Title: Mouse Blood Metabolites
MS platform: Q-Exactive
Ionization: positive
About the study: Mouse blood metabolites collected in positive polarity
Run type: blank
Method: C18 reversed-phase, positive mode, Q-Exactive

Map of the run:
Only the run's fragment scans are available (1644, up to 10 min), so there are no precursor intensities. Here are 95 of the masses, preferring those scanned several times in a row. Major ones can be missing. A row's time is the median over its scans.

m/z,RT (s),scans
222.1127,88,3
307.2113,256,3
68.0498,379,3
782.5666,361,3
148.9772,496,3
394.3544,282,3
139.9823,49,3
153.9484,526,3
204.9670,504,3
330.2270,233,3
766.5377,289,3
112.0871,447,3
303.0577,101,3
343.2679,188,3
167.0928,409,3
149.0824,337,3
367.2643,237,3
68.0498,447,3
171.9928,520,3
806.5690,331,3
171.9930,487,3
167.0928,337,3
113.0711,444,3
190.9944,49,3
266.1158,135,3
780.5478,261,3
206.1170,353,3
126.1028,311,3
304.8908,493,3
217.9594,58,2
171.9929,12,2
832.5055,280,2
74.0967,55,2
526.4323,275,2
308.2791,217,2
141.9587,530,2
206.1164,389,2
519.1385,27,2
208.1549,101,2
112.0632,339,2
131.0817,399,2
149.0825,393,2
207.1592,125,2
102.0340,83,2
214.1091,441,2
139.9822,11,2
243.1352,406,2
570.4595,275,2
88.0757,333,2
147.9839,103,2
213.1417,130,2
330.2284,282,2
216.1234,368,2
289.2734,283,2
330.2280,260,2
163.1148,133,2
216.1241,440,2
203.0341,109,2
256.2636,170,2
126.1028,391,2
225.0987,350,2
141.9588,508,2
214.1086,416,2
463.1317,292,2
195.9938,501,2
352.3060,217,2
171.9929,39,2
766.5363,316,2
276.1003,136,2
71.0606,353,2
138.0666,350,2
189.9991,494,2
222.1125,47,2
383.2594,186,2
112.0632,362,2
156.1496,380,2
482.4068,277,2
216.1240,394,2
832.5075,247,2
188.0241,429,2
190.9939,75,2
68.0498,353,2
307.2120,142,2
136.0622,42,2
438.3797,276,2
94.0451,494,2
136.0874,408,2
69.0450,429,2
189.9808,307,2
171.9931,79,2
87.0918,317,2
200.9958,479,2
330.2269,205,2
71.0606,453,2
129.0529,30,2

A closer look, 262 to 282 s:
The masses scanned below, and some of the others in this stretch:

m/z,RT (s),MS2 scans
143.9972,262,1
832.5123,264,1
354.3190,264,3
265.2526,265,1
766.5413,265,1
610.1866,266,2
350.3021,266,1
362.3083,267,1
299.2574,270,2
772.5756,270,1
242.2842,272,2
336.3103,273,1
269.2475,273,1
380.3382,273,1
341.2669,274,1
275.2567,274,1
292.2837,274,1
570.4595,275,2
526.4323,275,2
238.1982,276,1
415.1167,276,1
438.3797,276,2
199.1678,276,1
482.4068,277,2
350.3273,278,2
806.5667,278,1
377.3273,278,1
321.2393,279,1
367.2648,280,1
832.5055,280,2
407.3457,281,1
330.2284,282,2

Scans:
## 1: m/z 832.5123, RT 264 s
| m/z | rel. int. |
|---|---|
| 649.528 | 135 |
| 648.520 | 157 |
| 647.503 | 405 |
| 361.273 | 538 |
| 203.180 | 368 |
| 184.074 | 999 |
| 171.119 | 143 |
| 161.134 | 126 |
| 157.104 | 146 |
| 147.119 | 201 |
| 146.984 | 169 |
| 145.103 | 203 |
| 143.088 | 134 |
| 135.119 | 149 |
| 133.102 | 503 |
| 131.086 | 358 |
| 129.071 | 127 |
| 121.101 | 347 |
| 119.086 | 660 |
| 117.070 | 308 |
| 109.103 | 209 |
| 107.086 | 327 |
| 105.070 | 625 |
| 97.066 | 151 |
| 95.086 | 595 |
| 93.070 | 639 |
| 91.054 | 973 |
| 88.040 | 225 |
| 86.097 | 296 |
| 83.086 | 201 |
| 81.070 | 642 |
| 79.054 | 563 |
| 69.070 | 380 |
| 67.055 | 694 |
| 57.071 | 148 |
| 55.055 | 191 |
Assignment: Likely the lipid PS 40:8 (C46H74NO10P, [M+H]+).
Peaks:
55.055 = C4H7+
57.071 = C4H9+
67.055 = C5H7+
69.070 = C5H9+
79.054 = C6H7+
81.070 = C6H9+
83.086 = C6H11+
86.097 = C5H12N+
88.040 = C3H6NO2+
91.054 = C7H7+
93.070 = C7H9+
95.086 = C7H11+
97.066 = C6H9O+
105.070 = C8H9+
107.086 = C8H11+
109.103 = C8H13+
117.070 = C9H9+
119.086 = C9H11+
121.101 = C9H13+
129.071 = C10H9+
131.086 = C10H11+
133.102 = C10H13+
135.119 = C10H15+
143.088 = C11H11+
145.103 = C11H13+
146.984 = C4H4O4P+
147.119 = C11H15+
161.134 = C12H17+
171.119 = C13H15+
184.074 = C5H15NO4P+
203.180 = C15H23+
361.273 = C23H37O3+

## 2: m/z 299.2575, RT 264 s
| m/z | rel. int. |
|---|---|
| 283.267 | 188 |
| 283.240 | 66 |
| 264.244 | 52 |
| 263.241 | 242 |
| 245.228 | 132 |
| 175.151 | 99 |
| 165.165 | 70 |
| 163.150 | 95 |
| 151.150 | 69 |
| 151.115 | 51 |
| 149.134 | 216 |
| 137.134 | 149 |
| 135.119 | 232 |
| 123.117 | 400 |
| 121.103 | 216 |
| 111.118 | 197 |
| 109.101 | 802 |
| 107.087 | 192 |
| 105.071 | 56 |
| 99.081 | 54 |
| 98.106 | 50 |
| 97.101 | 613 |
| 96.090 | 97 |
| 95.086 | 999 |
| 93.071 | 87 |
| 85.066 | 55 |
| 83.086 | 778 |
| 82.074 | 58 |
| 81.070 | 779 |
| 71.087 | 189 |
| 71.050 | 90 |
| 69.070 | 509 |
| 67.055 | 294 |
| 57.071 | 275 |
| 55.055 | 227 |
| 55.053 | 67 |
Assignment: Ion formula C18H35O3+; adduct and structure open. Likely class: Fatty Acyls.
Peaks:
55.053 = C4H7+
55.055 = C4H7+
57.071 = C4H9+
67.055 = C5H7+
69.070 = C5H9+
71.050 = C4H7O+
71.087 = C5H11+
81.070 = C6H9+
83.086 = C6H11+
85.066 = C5H9O+
93.071 = C7H9+
95.086 = C7H11+
97.101 = C7H13+
99.081 = C6H11O+
105.071 = C8H9+
107.087 = C8H11+
109.101 = C8H13+ (C10H22O3 lost)
111.118 = C8H15+ (C10H20O3 lost)
121.103 = C9H13+
123.117 = C9H15+ (C9H20O3 lost)
135.119 = C10H15+
137.134 = C10H17+ (C8H18O3 lost)
149.134 = C11H17+
151.150 = C11H19+ (C7H16O3 lost)
165.165 = C12H21+ (C6H14O3 lost)
245.228 = C18H29+ (3 H2O lost)

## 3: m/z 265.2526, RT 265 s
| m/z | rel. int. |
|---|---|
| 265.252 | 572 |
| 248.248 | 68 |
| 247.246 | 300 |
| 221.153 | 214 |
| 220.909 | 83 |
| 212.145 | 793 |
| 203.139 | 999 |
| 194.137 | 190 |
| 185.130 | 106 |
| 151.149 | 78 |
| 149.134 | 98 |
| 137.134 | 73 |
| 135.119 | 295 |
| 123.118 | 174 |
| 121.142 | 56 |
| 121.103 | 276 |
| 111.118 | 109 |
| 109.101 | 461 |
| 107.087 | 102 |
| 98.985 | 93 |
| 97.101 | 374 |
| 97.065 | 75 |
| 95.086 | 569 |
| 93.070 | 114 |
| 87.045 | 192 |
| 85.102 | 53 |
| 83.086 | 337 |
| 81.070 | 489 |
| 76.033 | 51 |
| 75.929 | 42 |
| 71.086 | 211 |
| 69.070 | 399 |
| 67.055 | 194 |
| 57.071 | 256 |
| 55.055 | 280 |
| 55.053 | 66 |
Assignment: Ion formula C18H33O+; adduct and structure open.
Peaks:
55.053 = C4H7+
55.055 = C4H7+
57.071 = C4H9+
67.055 = C5H7+ (C13H26O lost)
69.070 = C5H9+ (C13H24O lost)
71.086 = C5H11+ (C13H22O lost)
81.070 = C6H9+ (C12H24O lost)
83.086 = C6H11+ (C12H22O lost)
85.102 = C6H13+ (C12H20O lost)
93.070 = C7H9+ (C11H24O lost)
95.086 = C7H11+ (C11H22O lost)
97.065 = C6H9O+ (C12H24 lost)
97.101 = C7H13+ (C11H20O lost)
107.087 = C8H11+ (C10H22O lost)
109.101 = C8H13+ (C10H20O lost)
111.118 = C8H15+ (C10H18O lost)
121.103 = C9H13+ (C9H20O lost)
123.118 = C9H15+ (C9H18O lost)
135.119 = C10H15+ (C8H18O lost)
137.134 = C10H17+ (C8H16O lost)
149.134 = C11H17+ (C7H16O lost)
151.149 = C11H19+ (C7H14O lost)
265.252 = precursor

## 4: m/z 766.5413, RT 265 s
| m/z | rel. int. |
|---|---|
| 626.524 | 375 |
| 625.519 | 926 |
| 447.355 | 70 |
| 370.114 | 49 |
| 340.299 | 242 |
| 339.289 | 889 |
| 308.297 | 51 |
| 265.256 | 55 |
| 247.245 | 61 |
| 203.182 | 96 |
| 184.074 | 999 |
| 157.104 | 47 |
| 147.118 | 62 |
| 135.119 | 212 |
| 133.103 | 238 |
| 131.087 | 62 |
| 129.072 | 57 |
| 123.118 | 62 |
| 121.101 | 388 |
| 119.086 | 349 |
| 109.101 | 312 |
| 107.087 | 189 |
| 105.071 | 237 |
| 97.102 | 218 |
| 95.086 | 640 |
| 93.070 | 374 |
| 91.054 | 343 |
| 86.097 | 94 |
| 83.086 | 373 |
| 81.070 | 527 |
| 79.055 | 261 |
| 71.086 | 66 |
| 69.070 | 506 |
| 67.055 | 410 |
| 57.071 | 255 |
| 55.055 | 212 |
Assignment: Ion formula C43H77NO8P+; adduct and structure open. Likely class: Glycerophospholipids.
Peaks:
55.055 = C4H7+
57.071 = C4H9+
67.055 = C5H7+
69.070 = C5H9+
71.086 = C5H11+
79.055 = C6H7+
81.070 = C6H9+
83.086 = C6H11+
86.097 = C5H12N+
91.054 = C7H7+
93.070 = C7H9+
95.086 = C7H11+
97.102 = C7H13+
105.071 = C8H9+
107.087 = C8H11+
109.101 = C8H13+
119.086 = C9H11+
121.101 = C9H13+
123.118 = C9H15+
129.072 = C10H9+
131.087 = C10H11+
133.103 = C10H13+
135.119 = C10H15+
147.118 = C11H15+
184.074 = C5H15NO4P+
308.297 = C20H38NO+
339.289 = C21H39O3+
340.299 = C24H38N+
625.519 = C41H69O4+ (C2H8NO4P lost)

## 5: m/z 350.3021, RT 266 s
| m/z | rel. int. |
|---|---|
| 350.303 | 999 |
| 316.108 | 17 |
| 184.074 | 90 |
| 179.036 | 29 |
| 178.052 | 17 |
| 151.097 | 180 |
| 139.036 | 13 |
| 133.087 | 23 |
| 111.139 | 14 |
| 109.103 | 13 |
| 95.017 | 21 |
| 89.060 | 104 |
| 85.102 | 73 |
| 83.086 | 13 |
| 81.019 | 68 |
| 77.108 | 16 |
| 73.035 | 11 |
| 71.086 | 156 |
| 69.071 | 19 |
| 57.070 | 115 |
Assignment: Small ions: 109.103 C8H13+, 89.060 C4H9O2+, 85.102 C6H13+, 83.086 C6H11+, 71.086 C5H11+, 69.071 C5H9+, 57.070 C4H9+. No confident formula. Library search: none.

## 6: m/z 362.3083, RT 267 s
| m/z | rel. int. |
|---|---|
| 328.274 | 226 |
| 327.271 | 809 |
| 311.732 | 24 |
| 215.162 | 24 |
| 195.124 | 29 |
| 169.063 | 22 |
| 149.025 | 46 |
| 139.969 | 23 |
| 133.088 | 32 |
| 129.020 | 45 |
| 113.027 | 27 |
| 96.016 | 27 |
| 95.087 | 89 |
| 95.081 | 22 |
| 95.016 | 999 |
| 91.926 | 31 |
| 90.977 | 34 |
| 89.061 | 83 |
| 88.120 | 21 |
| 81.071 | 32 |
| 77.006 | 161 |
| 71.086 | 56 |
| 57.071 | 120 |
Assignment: Mass differences fit H2O + NH3 to 327.271. Small ions: 95.087 C7H11+, 89.061 C4H9O2+, 71.086 C5H11+, 57.071 C4H9+. No confident formula. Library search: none.

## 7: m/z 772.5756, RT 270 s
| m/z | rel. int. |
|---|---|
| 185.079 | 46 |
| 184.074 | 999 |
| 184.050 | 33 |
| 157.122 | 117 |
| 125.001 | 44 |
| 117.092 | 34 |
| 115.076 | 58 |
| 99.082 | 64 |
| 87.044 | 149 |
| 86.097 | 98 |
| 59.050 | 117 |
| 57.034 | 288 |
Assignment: Small ions: 87.044 C4H7O2+, 86.097 C5H12N+, 59.050 C3H7O+, 57.034 C3H5O+. No confident formula. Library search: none.

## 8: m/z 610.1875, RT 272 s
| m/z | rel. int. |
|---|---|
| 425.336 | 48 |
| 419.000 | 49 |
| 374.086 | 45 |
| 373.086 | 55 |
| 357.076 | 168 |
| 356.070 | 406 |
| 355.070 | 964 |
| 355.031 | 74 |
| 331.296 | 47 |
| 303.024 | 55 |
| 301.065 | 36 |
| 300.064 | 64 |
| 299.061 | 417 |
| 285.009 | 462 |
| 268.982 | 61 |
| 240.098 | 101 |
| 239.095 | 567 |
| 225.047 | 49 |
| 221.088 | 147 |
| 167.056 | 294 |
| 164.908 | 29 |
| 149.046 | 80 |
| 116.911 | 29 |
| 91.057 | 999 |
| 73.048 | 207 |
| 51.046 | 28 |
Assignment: Reads as siloxane background ion.

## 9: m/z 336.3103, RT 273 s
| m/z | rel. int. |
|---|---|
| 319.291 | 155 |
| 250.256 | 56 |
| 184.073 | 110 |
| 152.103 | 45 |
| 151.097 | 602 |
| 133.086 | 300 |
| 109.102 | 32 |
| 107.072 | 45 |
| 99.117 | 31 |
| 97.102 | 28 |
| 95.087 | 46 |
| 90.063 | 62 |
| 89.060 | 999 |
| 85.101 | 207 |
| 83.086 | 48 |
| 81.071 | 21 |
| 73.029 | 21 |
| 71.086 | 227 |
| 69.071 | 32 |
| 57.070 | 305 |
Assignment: Likely Triethylene Glycol Monododecyl Ether, CCCCCCCCCCCCOCCOCCOCCO or a close isomer (C18H38O4, [M+NH4]+). Likely class: Organooxygen compounds.
Peaks:
57.070 = C4H9+
71.086 = C5H11+
83.086 = C6H11+
85.101 = C6H13+
95.087 = C7H11+
107.072 = C4H11O3+
151.097 = C6H15O4+ (C12H27N lost)

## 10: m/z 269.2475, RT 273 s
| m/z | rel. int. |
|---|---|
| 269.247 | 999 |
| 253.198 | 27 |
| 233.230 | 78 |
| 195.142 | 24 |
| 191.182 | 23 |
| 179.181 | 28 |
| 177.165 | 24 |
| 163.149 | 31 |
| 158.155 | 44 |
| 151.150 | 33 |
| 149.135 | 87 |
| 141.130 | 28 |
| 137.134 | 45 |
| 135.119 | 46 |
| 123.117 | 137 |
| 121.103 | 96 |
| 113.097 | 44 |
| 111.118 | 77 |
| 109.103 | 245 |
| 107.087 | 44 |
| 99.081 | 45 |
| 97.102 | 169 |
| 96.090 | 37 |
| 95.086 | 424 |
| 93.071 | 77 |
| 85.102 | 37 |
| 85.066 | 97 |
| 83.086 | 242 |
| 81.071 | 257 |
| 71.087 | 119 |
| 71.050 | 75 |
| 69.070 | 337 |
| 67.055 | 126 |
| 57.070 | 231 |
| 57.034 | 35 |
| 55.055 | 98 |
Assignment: Ion formula C17H33O2+; adduct and structure open.
Peaks:
55.055 = C4H7+
57.034 = C3H5O+
57.070 = C4H9+
67.055 = C5H7+
69.070 = C5H9+
71.050 = C4H7O+ (C13H26O lost)
71.087 = C5H11+ (C12H22O2 lost)
81.071 = C6H9+ (C11H24O2 lost)
83.086 = C6H11+ (C11H22O2 lost)
85.066 = C5H9O+ (C12H24O lost)
85.102 = C6H13+ (C11H20O2 lost)
93.071 = C7H9+
95.086 = C7H11+ (C10H22O2 lost)
97.102 = C7H13+ (C10H20O2 lost)
99.081 = C6H11O+ (C11H22O lost)
107.087 = C8H11+
109.103 = C8H13+ (C9H20O2 lost)
111.118 = C8H15+ (C9H18O2 lost)
113.097 = C7H13O+ (C10H20O lost)
121.103 = C9H13+
123.117 = C9H15+ (C8H18O2 lost)
137.134 = C10H17+ (C7H16O2 lost)
151.150 = C11H19+ (C6H14O2 lost)
179.181 = C13H23+ (C4H10O2 lost)
269.247 = precursor

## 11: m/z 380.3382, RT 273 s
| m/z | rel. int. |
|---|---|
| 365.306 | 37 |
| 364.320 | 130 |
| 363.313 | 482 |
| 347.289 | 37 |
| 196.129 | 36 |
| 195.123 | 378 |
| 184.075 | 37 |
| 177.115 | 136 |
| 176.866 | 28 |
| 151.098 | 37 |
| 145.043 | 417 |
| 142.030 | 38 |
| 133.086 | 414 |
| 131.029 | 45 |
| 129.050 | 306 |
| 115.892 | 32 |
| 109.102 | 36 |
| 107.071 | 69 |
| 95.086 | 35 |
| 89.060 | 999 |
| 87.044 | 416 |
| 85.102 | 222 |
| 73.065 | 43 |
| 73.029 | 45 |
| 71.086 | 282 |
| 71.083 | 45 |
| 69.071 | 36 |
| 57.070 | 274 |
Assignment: [M+NH4]+ of C20H42O5; a weak lead is 3,6,9,12-Tetraoxatetracosan-1-ol, CCCCCCCCCCCCOCCOCCOCCOCCO or something close to it. Likely class: Organooxygen compounds. This scan alone may not settle the call.
Peaks:
57.070 = C4H9+
71.086 = C5H11+
73.029 = C3H5O2+
73.065 = C4H9O+
85.102 = C6H13+
87.044 = C4H7O2+
107.071 = C4H11O3+
195.123 = C8H19O5+ (C12H27N lost)
363.313 = C20H43O5+ (NH3 lost)

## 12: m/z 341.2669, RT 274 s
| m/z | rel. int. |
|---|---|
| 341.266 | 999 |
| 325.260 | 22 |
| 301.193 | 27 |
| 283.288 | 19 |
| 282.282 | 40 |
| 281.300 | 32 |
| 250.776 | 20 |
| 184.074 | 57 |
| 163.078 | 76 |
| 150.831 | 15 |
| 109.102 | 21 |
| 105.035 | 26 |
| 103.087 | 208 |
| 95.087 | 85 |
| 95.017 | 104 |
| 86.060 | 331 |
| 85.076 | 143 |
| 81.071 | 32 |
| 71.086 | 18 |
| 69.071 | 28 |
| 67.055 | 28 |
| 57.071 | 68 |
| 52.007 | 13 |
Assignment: Appears at about the same time as scan 9, and the two masses fit one molecule, C18H38O4, as [M+NH4]+ there and [M+Na]+ here. That would make the ion C18H38NaO4+.

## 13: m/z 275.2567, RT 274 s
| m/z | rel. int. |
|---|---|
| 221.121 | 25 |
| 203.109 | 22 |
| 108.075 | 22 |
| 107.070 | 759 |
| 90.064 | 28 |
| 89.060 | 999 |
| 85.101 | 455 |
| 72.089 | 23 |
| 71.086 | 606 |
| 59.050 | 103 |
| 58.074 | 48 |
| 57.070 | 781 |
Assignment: Likely 2-(2-dodecoxyethoxy)ethanol, CCCCCCCCCCCCOCCOCCO or a close isomer (C16H34O3, [M+H]+). Likely class: Organooxygen compounds.
Peaks:
57.070 = C4H9+
59.050 = C3H7O+
71.086 = C5H11+
85.101 = C6H13+ (C10H22O3 lost)
107.070 = C4H11O3+ (C12H24 lost)

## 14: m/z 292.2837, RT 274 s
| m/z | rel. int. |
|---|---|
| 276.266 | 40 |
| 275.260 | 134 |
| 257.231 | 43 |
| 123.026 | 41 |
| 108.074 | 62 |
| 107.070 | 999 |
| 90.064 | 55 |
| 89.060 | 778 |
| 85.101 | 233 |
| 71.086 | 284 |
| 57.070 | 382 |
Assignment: Appears at about the same time as scan 13, and the two masses fit one molecule, C16H34O3, as [M+H]+ there and [M+NH4]+ here. [M+NH4]+ of C16H34O3; a weak lead is 2-(2-dodecoxyethoxy)ethanol, CCCCCCCCCCCCOCCOCCO or something close to it. Likely class: Organooxygen compounds.
Peaks:
57.070 = C4H9+
71.086 = C5H11+
85.101 = C6H13+
107.070 = C4H11O3+ (C12H27N lost)
275.260 = C16H35O3+ (NH3 lost)

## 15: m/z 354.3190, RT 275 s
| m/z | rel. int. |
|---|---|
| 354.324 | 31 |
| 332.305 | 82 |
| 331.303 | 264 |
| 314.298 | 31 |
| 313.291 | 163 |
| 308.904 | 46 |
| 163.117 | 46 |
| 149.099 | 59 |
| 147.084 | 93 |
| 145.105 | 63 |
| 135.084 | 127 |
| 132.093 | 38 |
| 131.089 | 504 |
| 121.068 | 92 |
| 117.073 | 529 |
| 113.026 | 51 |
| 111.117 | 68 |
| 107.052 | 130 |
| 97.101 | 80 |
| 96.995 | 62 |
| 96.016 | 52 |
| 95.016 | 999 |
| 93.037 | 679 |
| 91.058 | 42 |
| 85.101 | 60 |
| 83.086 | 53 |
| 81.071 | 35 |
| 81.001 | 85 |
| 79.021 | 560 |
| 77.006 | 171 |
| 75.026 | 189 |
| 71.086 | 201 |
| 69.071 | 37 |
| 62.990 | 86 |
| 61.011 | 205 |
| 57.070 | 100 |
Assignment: Tentative composition C18H44NO5+. This ion alone may not settle the call. Much of the strong signal is not assigned to this ion.

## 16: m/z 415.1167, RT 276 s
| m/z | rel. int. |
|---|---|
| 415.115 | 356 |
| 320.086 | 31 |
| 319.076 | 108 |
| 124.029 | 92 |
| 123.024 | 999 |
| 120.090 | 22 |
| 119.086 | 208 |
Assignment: Likely formula C26H16F2O3 ([M+H]+, ion C26H17F2O3+). Likely class: Benzene and substituted derivatives.
Possible structures for C26H16F2O3 [M+H]+ (probability):
O=C(c1ccc(F)cc1)c1ccc(Oc2ccc(C(=O)c3ccc(F)cc3)cc2)cc1: 0.46
O=C(c1ccc(Oc2ccc(C(=O)c3ccccc3F)cc2)cc1)c1ccccc1F: 0.07
O=C(c1ccc(Oc2ccc(C(=O)c3cccc(F)c3)cc2)cc1)c1cccc(F)c1: 0.06
not listed: 0.41

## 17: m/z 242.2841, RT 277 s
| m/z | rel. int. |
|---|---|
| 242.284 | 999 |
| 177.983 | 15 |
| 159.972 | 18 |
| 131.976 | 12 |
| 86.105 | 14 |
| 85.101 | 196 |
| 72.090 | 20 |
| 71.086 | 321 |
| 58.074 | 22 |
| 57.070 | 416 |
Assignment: Ion formula C16H36N+; adduct and structure open. Likely class: Organonitrogen compounds.
Peaks:
57.070 = C4H9+ (C12H27N lost)
71.086 = C5H11+ (C11H25N lost)
85.101 = C6H13+ (C10H23N lost)
242.284 = precursor

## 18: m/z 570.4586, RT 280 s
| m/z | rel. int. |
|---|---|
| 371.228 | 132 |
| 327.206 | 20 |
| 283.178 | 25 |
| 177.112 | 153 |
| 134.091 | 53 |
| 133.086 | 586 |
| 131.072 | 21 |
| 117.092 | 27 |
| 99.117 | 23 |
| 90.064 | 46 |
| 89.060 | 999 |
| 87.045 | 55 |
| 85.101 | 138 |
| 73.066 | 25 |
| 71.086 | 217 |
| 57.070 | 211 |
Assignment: Likely formula C29H60O9 ([M+NH4]+, ion C29H64NO9+). Likely class: Organooxygen compounds.
Peaks:
57.070 = C4H9+
71.086 = C5H11+
85.101 = C6H13+
87.045 = C4H7O2+
89.060 = C4H9O2+
133.086 = C6H13O3+
177.112 = C8H17O4+
371.228 = C16H35O9+ (C13H29N lost)
Possible structures for C29H60O9 [M+NH4]+ (probability):
CCCCCCCCCCCC(C)OCCOCCOCCOCCOCCOCCOCCOCCO: 0.26
CCCCCCCCCCCCCOCCOCCOCCOCCOCCOCCOCCOCCO: 0.14
CCCCCCCCCCC(CC)OCCOCCOCCOCCOCCOCCOCCOCCO (in silico): 0.04
CCCCCCC(CCCCCC)OCCOCCOCCOCCOCCOCCOCCOCCO (in silico): 0.03
not listed: 0.53

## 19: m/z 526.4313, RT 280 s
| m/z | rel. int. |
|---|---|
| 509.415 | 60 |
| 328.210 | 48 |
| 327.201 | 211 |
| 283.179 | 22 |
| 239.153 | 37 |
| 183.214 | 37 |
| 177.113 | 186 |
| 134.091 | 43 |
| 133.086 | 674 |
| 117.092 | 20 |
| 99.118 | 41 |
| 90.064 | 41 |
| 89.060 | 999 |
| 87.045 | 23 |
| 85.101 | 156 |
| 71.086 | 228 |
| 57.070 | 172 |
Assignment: [M+NH4]+ of C27H56O8; a weak lead is CCCCCCCCCCCCCOCCOCCOCCOCCOCCOCCOCCO or something close to it. Likely class: Organooxygen compounds.
Peaks:
57.070 = C4H9+
71.086 = C5H11+
85.101 = C6H13+
99.118 = C7H15+
327.201 = C14H31O8+ (C13H29N lost)

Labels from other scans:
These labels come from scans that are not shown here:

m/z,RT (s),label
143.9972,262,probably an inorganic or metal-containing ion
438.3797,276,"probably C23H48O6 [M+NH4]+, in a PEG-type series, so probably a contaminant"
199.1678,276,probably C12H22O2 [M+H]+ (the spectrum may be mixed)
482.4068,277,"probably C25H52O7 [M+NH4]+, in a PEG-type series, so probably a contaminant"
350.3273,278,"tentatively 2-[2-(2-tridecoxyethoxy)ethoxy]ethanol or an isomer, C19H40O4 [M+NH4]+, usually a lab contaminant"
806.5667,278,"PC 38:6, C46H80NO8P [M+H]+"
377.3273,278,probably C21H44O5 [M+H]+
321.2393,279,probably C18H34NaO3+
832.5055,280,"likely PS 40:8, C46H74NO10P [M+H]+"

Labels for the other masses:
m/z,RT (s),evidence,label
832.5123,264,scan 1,"likely PS 40:8, C46H74NO10P [M+H]+"
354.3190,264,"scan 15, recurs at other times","tentatively C18H44NO5+ (the spectrum may be mixed) (perhaps background, or a peak's tail)"
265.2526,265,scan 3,C18H33O+
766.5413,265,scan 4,C43H77NO8P+
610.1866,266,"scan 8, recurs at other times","probably a siloxane background ion (perhaps background, or a peak's tail)"
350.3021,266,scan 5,not assigned
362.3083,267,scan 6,not assigned
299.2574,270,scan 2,C18H35O3+
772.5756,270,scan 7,not assigned
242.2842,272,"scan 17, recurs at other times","C16H36N+ (perhaps background, or a peak's tail)"
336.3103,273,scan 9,"likely Triethylene Glycol Monododecyl Ether or an isomer, C18H38O4 [M+NH4]+, usually a lab contaminant"
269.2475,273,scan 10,C17H33O2+
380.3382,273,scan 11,"tentatively 3,6,9,12-Tetraoxatetracosan-1-ol or an isomer, C20H42O5 [M+NH4]+, usually a lab contaminant"
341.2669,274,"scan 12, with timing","probably [M+Na]+ of the molecule that gives 336.3103 (likely Triethylene Glycol Monododecyl Ether or an isomer), usually a lab contaminant"
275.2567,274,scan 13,"likely 2-(2-dodecoxyethoxy)ethanol or an isomer, C16H34O3 [M+H]+, usually a lab contaminant"
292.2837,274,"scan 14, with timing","probably [M+NH4]+ of the molecule that gives 275.2567 (likely 2-(2-dodecoxyethoxy)ethanol or an isomer), usually a lab contaminant"
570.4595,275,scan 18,"probably C29H60O9 [M+NH4]+, in a PEG-type series, so probably a contaminant"
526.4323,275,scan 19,"tentatively CCCCCCCCCCCCCOCCOCCOCCOCCOCCOCCOCCO or an isomer, C27H56O8 [M+NH4]+, usually a lab contaminant"
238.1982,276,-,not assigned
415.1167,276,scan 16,probably C26H16F2O3 [M+H]+
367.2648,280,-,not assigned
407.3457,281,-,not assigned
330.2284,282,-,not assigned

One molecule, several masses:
- At 273 s, 2 masses probably come from one molecule, likely Triethylene Glycol Monododecyl Ether or an isomer (C18H38O4), usually a lab contaminant: 336.3103 [M+NH4]+ and 341.2669 [M+Na]+.
- At 274 s, 2 masses probably come from one molecule, likely 2-(2-dodecoxyethoxy)ethanol or an isomer (C16H34O3), usually a lab contaminant: 275.2567 [M+H]+ and 292.2837 [M+NH4]+.